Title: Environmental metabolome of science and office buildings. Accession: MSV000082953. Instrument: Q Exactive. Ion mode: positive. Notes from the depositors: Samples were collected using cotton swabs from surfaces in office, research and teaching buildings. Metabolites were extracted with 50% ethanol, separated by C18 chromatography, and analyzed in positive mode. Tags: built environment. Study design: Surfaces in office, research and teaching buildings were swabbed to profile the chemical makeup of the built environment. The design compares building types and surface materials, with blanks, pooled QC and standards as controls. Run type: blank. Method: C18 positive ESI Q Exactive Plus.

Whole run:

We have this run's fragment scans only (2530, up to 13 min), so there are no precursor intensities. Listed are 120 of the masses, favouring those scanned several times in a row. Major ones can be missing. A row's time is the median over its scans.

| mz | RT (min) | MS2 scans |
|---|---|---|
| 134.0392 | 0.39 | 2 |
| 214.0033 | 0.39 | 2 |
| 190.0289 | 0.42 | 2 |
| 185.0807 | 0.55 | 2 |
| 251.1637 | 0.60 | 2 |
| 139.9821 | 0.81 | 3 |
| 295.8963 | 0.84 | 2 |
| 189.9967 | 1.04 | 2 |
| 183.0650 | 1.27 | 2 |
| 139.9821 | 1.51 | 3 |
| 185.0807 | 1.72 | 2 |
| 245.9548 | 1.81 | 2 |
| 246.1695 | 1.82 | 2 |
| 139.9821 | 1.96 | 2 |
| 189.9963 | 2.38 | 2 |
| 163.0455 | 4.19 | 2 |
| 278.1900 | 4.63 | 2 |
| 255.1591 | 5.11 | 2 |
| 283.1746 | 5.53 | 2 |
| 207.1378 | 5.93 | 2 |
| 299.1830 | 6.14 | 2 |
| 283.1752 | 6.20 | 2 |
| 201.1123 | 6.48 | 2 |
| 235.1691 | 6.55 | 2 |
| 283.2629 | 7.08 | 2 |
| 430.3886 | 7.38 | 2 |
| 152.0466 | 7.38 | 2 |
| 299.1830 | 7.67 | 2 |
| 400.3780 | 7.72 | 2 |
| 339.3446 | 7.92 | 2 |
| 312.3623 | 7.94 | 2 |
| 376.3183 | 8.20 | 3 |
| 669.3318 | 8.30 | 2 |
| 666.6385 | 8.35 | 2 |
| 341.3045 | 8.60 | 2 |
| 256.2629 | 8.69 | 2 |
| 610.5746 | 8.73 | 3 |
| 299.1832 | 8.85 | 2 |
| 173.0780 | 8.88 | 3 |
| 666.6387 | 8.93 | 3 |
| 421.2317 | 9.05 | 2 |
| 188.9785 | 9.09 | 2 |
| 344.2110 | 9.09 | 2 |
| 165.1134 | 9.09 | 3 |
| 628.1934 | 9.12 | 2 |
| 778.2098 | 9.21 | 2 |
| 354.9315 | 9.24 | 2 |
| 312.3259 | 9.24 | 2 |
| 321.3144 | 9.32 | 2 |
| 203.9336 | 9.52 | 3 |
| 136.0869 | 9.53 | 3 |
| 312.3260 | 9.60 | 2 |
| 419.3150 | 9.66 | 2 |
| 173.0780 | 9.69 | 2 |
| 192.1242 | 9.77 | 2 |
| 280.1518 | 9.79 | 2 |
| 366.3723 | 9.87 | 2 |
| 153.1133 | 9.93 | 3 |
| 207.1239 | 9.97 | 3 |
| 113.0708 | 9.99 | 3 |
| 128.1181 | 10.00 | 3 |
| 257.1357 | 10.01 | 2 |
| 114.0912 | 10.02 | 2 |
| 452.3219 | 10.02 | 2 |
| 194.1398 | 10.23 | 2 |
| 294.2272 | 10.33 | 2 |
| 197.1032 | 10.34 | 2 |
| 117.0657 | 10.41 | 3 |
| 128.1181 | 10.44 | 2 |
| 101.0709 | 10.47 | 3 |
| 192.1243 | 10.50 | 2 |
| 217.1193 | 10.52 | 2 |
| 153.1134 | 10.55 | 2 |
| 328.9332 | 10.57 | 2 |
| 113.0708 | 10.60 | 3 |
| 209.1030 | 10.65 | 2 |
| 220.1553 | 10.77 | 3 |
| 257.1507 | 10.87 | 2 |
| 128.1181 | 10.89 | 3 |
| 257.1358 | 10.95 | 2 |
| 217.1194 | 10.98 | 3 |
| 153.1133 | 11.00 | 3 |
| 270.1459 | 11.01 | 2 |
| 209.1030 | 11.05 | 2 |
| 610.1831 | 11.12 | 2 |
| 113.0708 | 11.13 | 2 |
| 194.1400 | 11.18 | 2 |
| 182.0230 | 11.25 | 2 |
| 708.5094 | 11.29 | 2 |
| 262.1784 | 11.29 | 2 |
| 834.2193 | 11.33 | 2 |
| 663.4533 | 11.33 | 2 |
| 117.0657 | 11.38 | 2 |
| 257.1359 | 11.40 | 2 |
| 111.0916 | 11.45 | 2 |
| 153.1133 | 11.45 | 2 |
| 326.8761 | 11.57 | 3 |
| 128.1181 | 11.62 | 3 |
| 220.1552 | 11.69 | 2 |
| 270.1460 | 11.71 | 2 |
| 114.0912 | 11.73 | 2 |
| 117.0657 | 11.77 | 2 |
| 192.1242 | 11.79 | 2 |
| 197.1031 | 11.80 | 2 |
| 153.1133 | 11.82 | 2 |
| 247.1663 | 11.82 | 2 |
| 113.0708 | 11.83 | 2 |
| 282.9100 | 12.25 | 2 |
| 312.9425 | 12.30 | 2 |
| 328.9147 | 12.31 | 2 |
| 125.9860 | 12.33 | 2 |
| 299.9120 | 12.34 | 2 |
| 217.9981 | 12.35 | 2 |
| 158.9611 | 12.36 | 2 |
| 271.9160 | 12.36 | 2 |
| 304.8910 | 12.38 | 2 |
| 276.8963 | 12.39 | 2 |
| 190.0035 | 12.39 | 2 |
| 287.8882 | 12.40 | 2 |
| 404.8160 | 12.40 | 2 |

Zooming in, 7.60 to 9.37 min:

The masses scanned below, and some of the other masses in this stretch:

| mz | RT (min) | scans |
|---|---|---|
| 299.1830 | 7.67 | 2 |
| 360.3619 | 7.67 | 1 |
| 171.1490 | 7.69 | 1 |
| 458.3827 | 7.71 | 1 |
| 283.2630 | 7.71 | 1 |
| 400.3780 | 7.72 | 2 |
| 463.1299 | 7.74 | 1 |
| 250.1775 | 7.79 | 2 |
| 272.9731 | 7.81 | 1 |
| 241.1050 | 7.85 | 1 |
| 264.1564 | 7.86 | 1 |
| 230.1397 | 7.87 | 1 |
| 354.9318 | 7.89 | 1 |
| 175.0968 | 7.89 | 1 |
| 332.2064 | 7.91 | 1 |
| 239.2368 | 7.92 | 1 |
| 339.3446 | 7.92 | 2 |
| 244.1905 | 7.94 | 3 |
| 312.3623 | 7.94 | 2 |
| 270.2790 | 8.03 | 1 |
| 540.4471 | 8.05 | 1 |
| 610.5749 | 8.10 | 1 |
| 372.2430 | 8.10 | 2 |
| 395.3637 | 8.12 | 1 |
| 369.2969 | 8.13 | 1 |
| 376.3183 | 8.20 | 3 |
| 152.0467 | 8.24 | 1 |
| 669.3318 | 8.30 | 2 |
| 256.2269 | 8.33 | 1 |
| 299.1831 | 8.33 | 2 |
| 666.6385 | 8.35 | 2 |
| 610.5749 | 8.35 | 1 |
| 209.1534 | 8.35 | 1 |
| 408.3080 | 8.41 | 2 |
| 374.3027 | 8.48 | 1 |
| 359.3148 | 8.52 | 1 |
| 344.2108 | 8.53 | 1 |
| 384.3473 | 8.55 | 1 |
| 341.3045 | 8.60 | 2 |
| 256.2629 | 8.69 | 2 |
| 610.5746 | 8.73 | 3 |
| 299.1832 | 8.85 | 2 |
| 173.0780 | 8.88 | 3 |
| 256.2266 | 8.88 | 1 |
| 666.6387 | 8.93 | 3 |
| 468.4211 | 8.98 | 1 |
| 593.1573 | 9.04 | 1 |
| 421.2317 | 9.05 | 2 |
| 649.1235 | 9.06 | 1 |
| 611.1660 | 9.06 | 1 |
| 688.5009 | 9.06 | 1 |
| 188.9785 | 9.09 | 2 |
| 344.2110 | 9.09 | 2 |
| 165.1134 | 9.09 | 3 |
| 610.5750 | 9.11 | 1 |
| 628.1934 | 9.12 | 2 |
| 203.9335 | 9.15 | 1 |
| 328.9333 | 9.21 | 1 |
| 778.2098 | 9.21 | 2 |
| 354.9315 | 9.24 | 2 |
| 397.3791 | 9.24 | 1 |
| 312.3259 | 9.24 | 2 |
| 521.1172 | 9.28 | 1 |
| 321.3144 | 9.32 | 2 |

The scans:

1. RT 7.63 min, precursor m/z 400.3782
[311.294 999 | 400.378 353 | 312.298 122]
Composition C24H50NO3+; not identified further. (p = 0.98).
Peaks:
  m/z 400.378 precursor
  m/z 311.294 C20H39O2+ loss of C4H11NO
Possible structures for C24H50NO3 [M]+ (probability):
  2-hydroxyethyl-dimethyl-(2-octadecanoyloxyethyl)azanium, CCCCCCCCCCCCCCCCCC(=O)OCC[N+](C)(C)CCO: 0.42
  something else: 0.58

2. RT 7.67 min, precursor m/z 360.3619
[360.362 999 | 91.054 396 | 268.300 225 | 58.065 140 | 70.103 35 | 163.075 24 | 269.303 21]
Cetalkonium, CCCCCCCCCCCCCCCC[N+](C)(C)Cc1ccccc1 or a close isomer (C25H46N, [M]+). (p = 0.93).
Peaks:
  m/z 360.362 precursor
  m/z 268.300 C18H38N+ loss of C7H8
  m/z 91.054 C7H7+
  m/z 58.065 C3H8N+

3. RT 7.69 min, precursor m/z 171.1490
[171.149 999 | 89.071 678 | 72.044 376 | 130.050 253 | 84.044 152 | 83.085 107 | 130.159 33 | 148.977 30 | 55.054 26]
Likely formula C9H18N2O ([M+H]+, ion C9H19N2O+). (p = 0.92).
Peaks:
  m/z 171.149 precursor
  m/z 89.071 C3H9N2O+ loss of C6H10
  m/z 84.044 C4H6NO+ loss of C5H13N
  m/z 83.085 C6H11+ loss of C3H8N2O
  m/z 72.044 C3H6NO+ loss of C6H13N
Possible structures for C9H18N2O [M+H]+ (probability):
  3-Cyclohexyl-1,1-dimethylurea, CN(C)C(=O)NC1CCCCC1: 0.14
  something else: 0.86

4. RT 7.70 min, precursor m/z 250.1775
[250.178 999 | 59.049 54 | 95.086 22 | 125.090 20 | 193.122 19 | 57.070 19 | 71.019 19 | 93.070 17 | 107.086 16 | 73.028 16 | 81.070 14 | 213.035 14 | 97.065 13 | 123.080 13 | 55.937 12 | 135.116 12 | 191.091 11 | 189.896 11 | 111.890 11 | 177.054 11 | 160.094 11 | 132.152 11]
Composition C13H25NNaO2+; not identified further. This ion alone may not settle the call. (p = 0.98).
Peaks:
  m/z 250.178 precursor
  m/z 135.116 C10H15+
  m/z 123.080 C8H11O+
  m/z 107.086 C8H11+
  m/z 97.065 C6H9O+ loss of C7H16NNaO
  m/z 95.086 C7H11+ loss of C6H14NNaO2
  m/z 93.070 C7H9+
  m/z 81.070 C6H9+ loss of C7H16NNaO2
  m/z 73.028 C3H5O2+ loss of C10H20NNa
  m/z 59.049 C3H7O+ loss of C10H18NNaO
  m/z 57.070 C4H9+ loss of C9H16NNaO2

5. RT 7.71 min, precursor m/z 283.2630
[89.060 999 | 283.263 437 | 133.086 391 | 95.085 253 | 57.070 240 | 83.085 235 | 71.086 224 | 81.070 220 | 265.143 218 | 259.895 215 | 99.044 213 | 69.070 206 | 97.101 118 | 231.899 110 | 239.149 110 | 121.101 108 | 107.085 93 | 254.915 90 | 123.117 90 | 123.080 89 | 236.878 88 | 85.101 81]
Composition C18H35O2+; not identified further. (p = 1.00).
Peaks:
  m/z 283.263 precursor
  m/z 123.117 C9H15+ loss of C9H20O2
  m/z 123.080 C8H11O+
  m/z 121.101 C9H13+
  m/z 107.085 C8H11+
  m/z 99.044 C5H7O2+ loss of C13H28
  m/z 97.101 C7H13+ loss of C11H22O2
  m/z 95.085 C7H11+ loss of C11H24O2
  m/z 85.101 C6H13+ loss of C12H22O2
  m/z 83.085 C6H11+
  m/z 81.070 C6H9+
  m/z 71.086 C5H11+
  m/z 69.070 C5H9+
  m/z 57.070 C4H9+

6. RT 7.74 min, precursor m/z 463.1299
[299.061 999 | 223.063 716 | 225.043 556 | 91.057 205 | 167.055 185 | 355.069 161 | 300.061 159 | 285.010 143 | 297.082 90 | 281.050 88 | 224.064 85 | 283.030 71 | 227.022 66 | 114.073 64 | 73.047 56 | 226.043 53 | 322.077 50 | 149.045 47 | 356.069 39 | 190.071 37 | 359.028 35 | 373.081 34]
Reads as siloxane background ion. (p = 0.99)

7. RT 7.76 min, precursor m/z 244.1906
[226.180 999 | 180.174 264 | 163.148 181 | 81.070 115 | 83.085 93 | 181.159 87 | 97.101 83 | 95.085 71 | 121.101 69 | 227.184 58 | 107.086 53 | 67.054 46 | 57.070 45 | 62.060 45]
Likely formula C13H25NO3 ([M+H]+, ion C13H26NO3+). (p = 0.97). Class: Fatty Acyls.
Peaks:
  m/z 226.180 C13H24NO2+ loss of H2O
  m/z 181.159 C12H21O+ loss of CH5NO2
  m/z 180.174 C12H22N+ loss of CH2O2 + H2O
  m/z 163.148 C12H19+
  m/z 121.101 C9H13+
  m/z 107.086 C8H11+
  m/z 97.101 C7H13+ loss of C6H13NO3
  m/z 95.085 C7H11+ loss of C6H15NO3
  m/z 83.085 C6H11+ loss of C7H15NO3
  m/z 81.070 C6H9+ loss of C7H17NO3
  m/z 67.054 C5H7+ loss of C8H19NO3
  m/z 62.060 C2H8NO+ loss of C11H18O2
  m/z 57.070 C4H9+ loss of C9H17NO3
Possible structures for C13H25NO3 [M+H]+ (probability):
  13-amino-13-oxotridecanoic acid, NC(=O)CCCCCCCCCCCC(=O)O (in silico): 0.21
  something else: 0.79

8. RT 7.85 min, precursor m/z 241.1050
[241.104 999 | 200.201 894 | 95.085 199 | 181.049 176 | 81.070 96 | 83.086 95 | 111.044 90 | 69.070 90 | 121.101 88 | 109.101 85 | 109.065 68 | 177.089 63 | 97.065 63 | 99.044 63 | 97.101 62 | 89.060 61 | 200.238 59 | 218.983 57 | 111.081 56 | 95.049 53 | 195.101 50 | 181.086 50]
Tentative composition C10H18NaO5+.

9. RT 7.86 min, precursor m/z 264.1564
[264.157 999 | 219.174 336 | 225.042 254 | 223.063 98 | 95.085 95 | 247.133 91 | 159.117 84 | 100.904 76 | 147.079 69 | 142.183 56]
Reads as siloxane background ion. (p = 0.95)

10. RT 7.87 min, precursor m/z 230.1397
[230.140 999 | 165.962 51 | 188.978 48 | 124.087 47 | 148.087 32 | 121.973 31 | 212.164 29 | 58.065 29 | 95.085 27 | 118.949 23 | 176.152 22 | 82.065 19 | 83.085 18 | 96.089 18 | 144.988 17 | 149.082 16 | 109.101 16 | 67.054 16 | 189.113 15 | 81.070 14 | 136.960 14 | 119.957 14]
Tentative composition C12H16N5+. This ion alone may not settle the call.

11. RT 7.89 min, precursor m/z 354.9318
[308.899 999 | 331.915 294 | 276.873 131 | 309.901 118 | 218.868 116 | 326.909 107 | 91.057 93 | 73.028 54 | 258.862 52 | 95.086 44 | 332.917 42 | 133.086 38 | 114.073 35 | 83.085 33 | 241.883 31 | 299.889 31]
Reads as inorganic or metal-containing ion. (p = 0.80)

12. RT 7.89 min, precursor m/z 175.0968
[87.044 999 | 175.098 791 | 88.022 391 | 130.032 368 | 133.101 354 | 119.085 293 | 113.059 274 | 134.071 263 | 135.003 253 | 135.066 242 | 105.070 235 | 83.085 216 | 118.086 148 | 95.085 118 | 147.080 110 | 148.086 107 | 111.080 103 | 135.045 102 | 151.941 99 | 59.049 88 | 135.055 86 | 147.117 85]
Likely formula C8H14O4 ([M+H]+, ion C8H15O4+).

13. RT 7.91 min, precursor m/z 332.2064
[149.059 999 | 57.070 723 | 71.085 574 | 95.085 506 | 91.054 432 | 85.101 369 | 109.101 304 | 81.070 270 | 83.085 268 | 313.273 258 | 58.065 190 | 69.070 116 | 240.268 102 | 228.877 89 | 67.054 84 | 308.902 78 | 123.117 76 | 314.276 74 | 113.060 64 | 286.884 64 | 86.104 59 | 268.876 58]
Tentative composition C16H30NO6+. (p = 0.63).
Peaks:
  m/z 149.059 C9H9O2+
  m/z 123.117 C9H15+
  m/z 113.060 C6H9O2+
  m/z 109.101 C8H13+
  m/z 95.085 C7H11+
  m/z 91.054 C7H7+
  m/z 85.101 C6H13+
  m/z 83.085 C6H11+
  m/z 81.070 C6H9+
  m/z 71.085 C5H11+
  m/z 69.070 C5H9+
  m/z 67.054 C5H7+
  m/z 57.070 C4H9+

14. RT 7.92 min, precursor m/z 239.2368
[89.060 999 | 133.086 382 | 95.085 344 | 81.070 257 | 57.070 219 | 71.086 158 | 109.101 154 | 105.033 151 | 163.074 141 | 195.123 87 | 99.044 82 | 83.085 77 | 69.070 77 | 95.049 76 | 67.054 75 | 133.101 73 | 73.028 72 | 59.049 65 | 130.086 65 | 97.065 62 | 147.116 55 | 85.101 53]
Composition C16H31O+; not identified further. Much of the strong signal is not assigned to this ion.

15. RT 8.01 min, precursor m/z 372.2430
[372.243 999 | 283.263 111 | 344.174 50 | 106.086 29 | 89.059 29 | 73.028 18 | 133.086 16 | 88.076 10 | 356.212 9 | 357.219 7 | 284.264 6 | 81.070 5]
Tentative composition C25H30N3+.

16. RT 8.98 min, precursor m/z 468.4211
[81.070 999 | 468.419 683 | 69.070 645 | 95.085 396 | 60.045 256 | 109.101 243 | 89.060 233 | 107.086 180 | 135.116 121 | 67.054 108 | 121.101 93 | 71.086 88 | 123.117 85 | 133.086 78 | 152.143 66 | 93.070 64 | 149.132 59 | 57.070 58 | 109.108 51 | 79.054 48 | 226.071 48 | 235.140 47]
Tentative composition C32H54NO+. (p = 0.88).
Peaks:
  m/z 468.419 precursor
  m/z 152.143 C10H18N+
  m/z 149.132 C11H17+
  m/z 135.116 C10H15+
  m/z 123.117 C9H15+
  m/z 121.101 C9H13+
  m/z 109.101 C8H13+
  m/z 107.086 C8H11+
  m/z 95.085 C7H11+
  m/z 93.070 C7H9+
  m/z 81.070 C6H9+
  m/z 79.054 C6H7+
  m/z 71.086 C5H11+
  m/z 69.070 C5H9+
  m/z 67.054 C5H7+
  m/z 60.045 C2H6NO+
  m/z 57.070 C4H9+

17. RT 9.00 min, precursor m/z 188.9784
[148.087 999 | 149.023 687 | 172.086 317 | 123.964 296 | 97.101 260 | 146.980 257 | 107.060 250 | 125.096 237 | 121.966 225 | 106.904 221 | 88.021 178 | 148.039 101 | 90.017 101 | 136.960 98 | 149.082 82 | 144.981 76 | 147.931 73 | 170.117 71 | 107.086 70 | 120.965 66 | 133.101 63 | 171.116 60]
Reads as inorganic or metal-containing ion. A better scan would help confirm this. (p = 0.78)

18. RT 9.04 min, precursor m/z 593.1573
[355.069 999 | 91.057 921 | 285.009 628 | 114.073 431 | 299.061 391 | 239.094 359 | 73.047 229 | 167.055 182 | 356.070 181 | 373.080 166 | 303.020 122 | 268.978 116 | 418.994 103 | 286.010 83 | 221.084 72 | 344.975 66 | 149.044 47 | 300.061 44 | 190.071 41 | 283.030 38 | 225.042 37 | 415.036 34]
Reads as siloxane background ion. (p = 0.95)

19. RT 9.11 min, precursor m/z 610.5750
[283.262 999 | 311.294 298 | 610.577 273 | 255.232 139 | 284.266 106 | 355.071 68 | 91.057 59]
Composition C38H76NO4+; not identified further. (p = 1.00).
Peaks:
  m/z 610.577 precursor
  m/z 311.294 C20H39O2+
  m/z 283.262 C18H35O2+
  m/z 255.232 C16H31O2+

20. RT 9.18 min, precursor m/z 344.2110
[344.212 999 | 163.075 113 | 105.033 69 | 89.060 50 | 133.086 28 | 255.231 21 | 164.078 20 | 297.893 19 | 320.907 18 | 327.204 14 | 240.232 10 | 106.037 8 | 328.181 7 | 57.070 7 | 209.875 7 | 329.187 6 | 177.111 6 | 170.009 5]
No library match. Formula: undetermined. Fragments with one fitting formula: 133.086 C6H13O3+, 89.060 C4H9O2+, 57.070 C4H9+. Possible markers: 133.086 (polyethylene glycol unit), 89.060 (polyethylene glycol unit).

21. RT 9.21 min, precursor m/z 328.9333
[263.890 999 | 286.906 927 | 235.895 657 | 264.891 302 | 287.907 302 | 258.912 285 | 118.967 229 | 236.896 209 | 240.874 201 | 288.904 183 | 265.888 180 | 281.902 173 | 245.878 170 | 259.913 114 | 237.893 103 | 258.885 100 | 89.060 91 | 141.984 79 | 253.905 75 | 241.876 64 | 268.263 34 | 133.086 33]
Reads as inorganic or metal-containing ion. (p = 0.80)

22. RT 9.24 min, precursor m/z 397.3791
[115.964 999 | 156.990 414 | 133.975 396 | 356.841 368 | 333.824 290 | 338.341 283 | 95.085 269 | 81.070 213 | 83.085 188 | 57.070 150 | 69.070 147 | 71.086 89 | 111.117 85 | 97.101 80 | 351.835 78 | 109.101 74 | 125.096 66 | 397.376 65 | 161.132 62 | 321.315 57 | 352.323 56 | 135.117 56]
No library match. Formula: undetermined. Fragments with one fitting formula: 161.132 C12H17+, 135.117 C10H15+, 125.096 C8H13O+, 111.117 C8H15+, 109.101 C8H13+, 97.101 C7H13+, 95.085 C7H11+, 83.085 C6H11+, 81.070 C6H9+, 71.086 C5H11+, 69.070 C5H9+, 57.070 C4H9+.

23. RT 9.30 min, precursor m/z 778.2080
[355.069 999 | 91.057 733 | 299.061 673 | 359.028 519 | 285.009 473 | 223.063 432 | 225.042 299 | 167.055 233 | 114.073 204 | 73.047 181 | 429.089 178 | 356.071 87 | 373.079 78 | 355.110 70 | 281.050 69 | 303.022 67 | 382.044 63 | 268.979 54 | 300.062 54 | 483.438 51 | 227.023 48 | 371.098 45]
Reads as siloxane background ion. (p = 0.95)

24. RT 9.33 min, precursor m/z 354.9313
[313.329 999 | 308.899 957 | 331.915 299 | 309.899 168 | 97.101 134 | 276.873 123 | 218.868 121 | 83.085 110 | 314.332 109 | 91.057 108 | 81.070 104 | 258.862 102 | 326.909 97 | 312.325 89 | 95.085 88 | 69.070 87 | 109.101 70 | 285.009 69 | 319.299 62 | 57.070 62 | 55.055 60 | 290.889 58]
Reads as inorganic or metal-containing ion. A better scan would help confirm this. (p = 0.78)

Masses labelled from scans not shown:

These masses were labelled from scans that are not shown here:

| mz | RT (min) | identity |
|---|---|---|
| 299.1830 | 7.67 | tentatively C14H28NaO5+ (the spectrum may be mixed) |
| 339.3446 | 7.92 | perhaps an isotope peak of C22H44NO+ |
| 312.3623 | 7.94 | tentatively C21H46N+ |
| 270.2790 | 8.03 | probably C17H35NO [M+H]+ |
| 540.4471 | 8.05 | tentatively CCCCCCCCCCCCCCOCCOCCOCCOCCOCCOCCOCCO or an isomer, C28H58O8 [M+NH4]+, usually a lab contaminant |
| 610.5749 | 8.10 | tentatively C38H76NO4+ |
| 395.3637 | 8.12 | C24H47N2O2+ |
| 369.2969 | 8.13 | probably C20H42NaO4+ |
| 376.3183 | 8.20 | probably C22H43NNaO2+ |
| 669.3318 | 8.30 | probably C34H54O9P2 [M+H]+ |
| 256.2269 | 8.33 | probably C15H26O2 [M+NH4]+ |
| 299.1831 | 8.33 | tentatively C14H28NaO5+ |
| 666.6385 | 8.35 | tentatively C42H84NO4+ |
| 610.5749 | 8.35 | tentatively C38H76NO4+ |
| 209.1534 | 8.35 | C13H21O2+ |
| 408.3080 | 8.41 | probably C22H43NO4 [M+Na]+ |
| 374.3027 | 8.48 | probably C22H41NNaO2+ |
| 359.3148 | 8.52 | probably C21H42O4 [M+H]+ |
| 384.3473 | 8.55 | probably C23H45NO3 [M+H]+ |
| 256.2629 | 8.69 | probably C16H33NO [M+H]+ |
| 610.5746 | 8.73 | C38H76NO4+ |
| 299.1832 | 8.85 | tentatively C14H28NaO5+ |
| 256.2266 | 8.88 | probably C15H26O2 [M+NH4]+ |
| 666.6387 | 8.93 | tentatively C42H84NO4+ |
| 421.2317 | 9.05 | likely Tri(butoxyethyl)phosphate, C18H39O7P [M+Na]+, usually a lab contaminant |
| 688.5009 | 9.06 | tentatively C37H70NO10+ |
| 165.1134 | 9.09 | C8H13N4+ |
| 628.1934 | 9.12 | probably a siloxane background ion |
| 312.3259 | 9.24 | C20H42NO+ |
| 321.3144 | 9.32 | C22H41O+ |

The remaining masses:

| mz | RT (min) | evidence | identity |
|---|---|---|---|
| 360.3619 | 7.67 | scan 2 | Cetalkonium or an isomer, C25H46N [M]+, usually a lab contaminant |
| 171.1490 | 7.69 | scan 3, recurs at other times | probably C9H18N2O [M+H]+ (perhaps background, or a peak's tail) |
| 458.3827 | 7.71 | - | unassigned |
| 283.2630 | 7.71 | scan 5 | C18H35O2+ |
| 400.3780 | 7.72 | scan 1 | C24H50NO3+ |
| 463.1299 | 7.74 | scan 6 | probably a siloxane background ion |
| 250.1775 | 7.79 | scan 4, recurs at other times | probably C13H25NNaO2+ (perhaps background, or a peak's tail) |
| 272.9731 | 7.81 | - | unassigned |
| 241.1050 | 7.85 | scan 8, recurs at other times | tentatively C10H18NaO5+ (perhaps background, or a peak's tail) |
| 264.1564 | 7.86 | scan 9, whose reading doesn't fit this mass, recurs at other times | unassigned (perhaps background, or a peak's tail) |
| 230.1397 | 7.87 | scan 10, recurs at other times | tentatively C12H16N5+ (perhaps background, or a peak's tail) |
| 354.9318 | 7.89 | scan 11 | probably an inorganic or metal-containing ion |
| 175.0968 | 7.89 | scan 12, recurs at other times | probably C8H14O4 [M+H]+ (perhaps background, or a peak's tail) |
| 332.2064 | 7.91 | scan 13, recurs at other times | tentatively C16H30NO6+ (perhaps background, or a peak's tail) |
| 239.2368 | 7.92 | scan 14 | probably C16H31O+ (the spectrum may be mixed) |
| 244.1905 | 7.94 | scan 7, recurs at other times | probably C13H25NO3 [M+H]+ (perhaps background, or a peak's tail) |
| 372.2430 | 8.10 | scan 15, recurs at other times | tentatively C25H30N3+ (perhaps background, or a peak's tail) |
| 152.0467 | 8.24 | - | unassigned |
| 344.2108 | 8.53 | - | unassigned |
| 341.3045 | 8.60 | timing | probably [M+H-H2O]+ of the molecule that gives 359.3148 (C21H42O4) |
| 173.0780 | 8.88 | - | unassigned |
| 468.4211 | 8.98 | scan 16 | tentatively C32H54NO+ |
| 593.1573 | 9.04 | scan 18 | probably a siloxane background ion |
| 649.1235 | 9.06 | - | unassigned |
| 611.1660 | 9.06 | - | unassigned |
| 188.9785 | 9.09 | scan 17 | probably an inorganic or metal-containing ion |
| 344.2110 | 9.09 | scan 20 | unassigned |
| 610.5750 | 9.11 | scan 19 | C38H76NO4+ |
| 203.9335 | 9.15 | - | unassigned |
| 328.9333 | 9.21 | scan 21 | probably an inorganic or metal-containing ion |
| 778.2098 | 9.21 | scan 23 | probably a siloxane background ion |
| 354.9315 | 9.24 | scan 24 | probably an inorganic or metal-containing ion |
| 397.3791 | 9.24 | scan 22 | unassigned |
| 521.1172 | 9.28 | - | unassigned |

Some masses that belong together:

- At 8.52 min, 2 masses probably come from one molecule, C21H42O4: 359.3148 [M+H]+ and 341.3045 [M+H-H2O]+.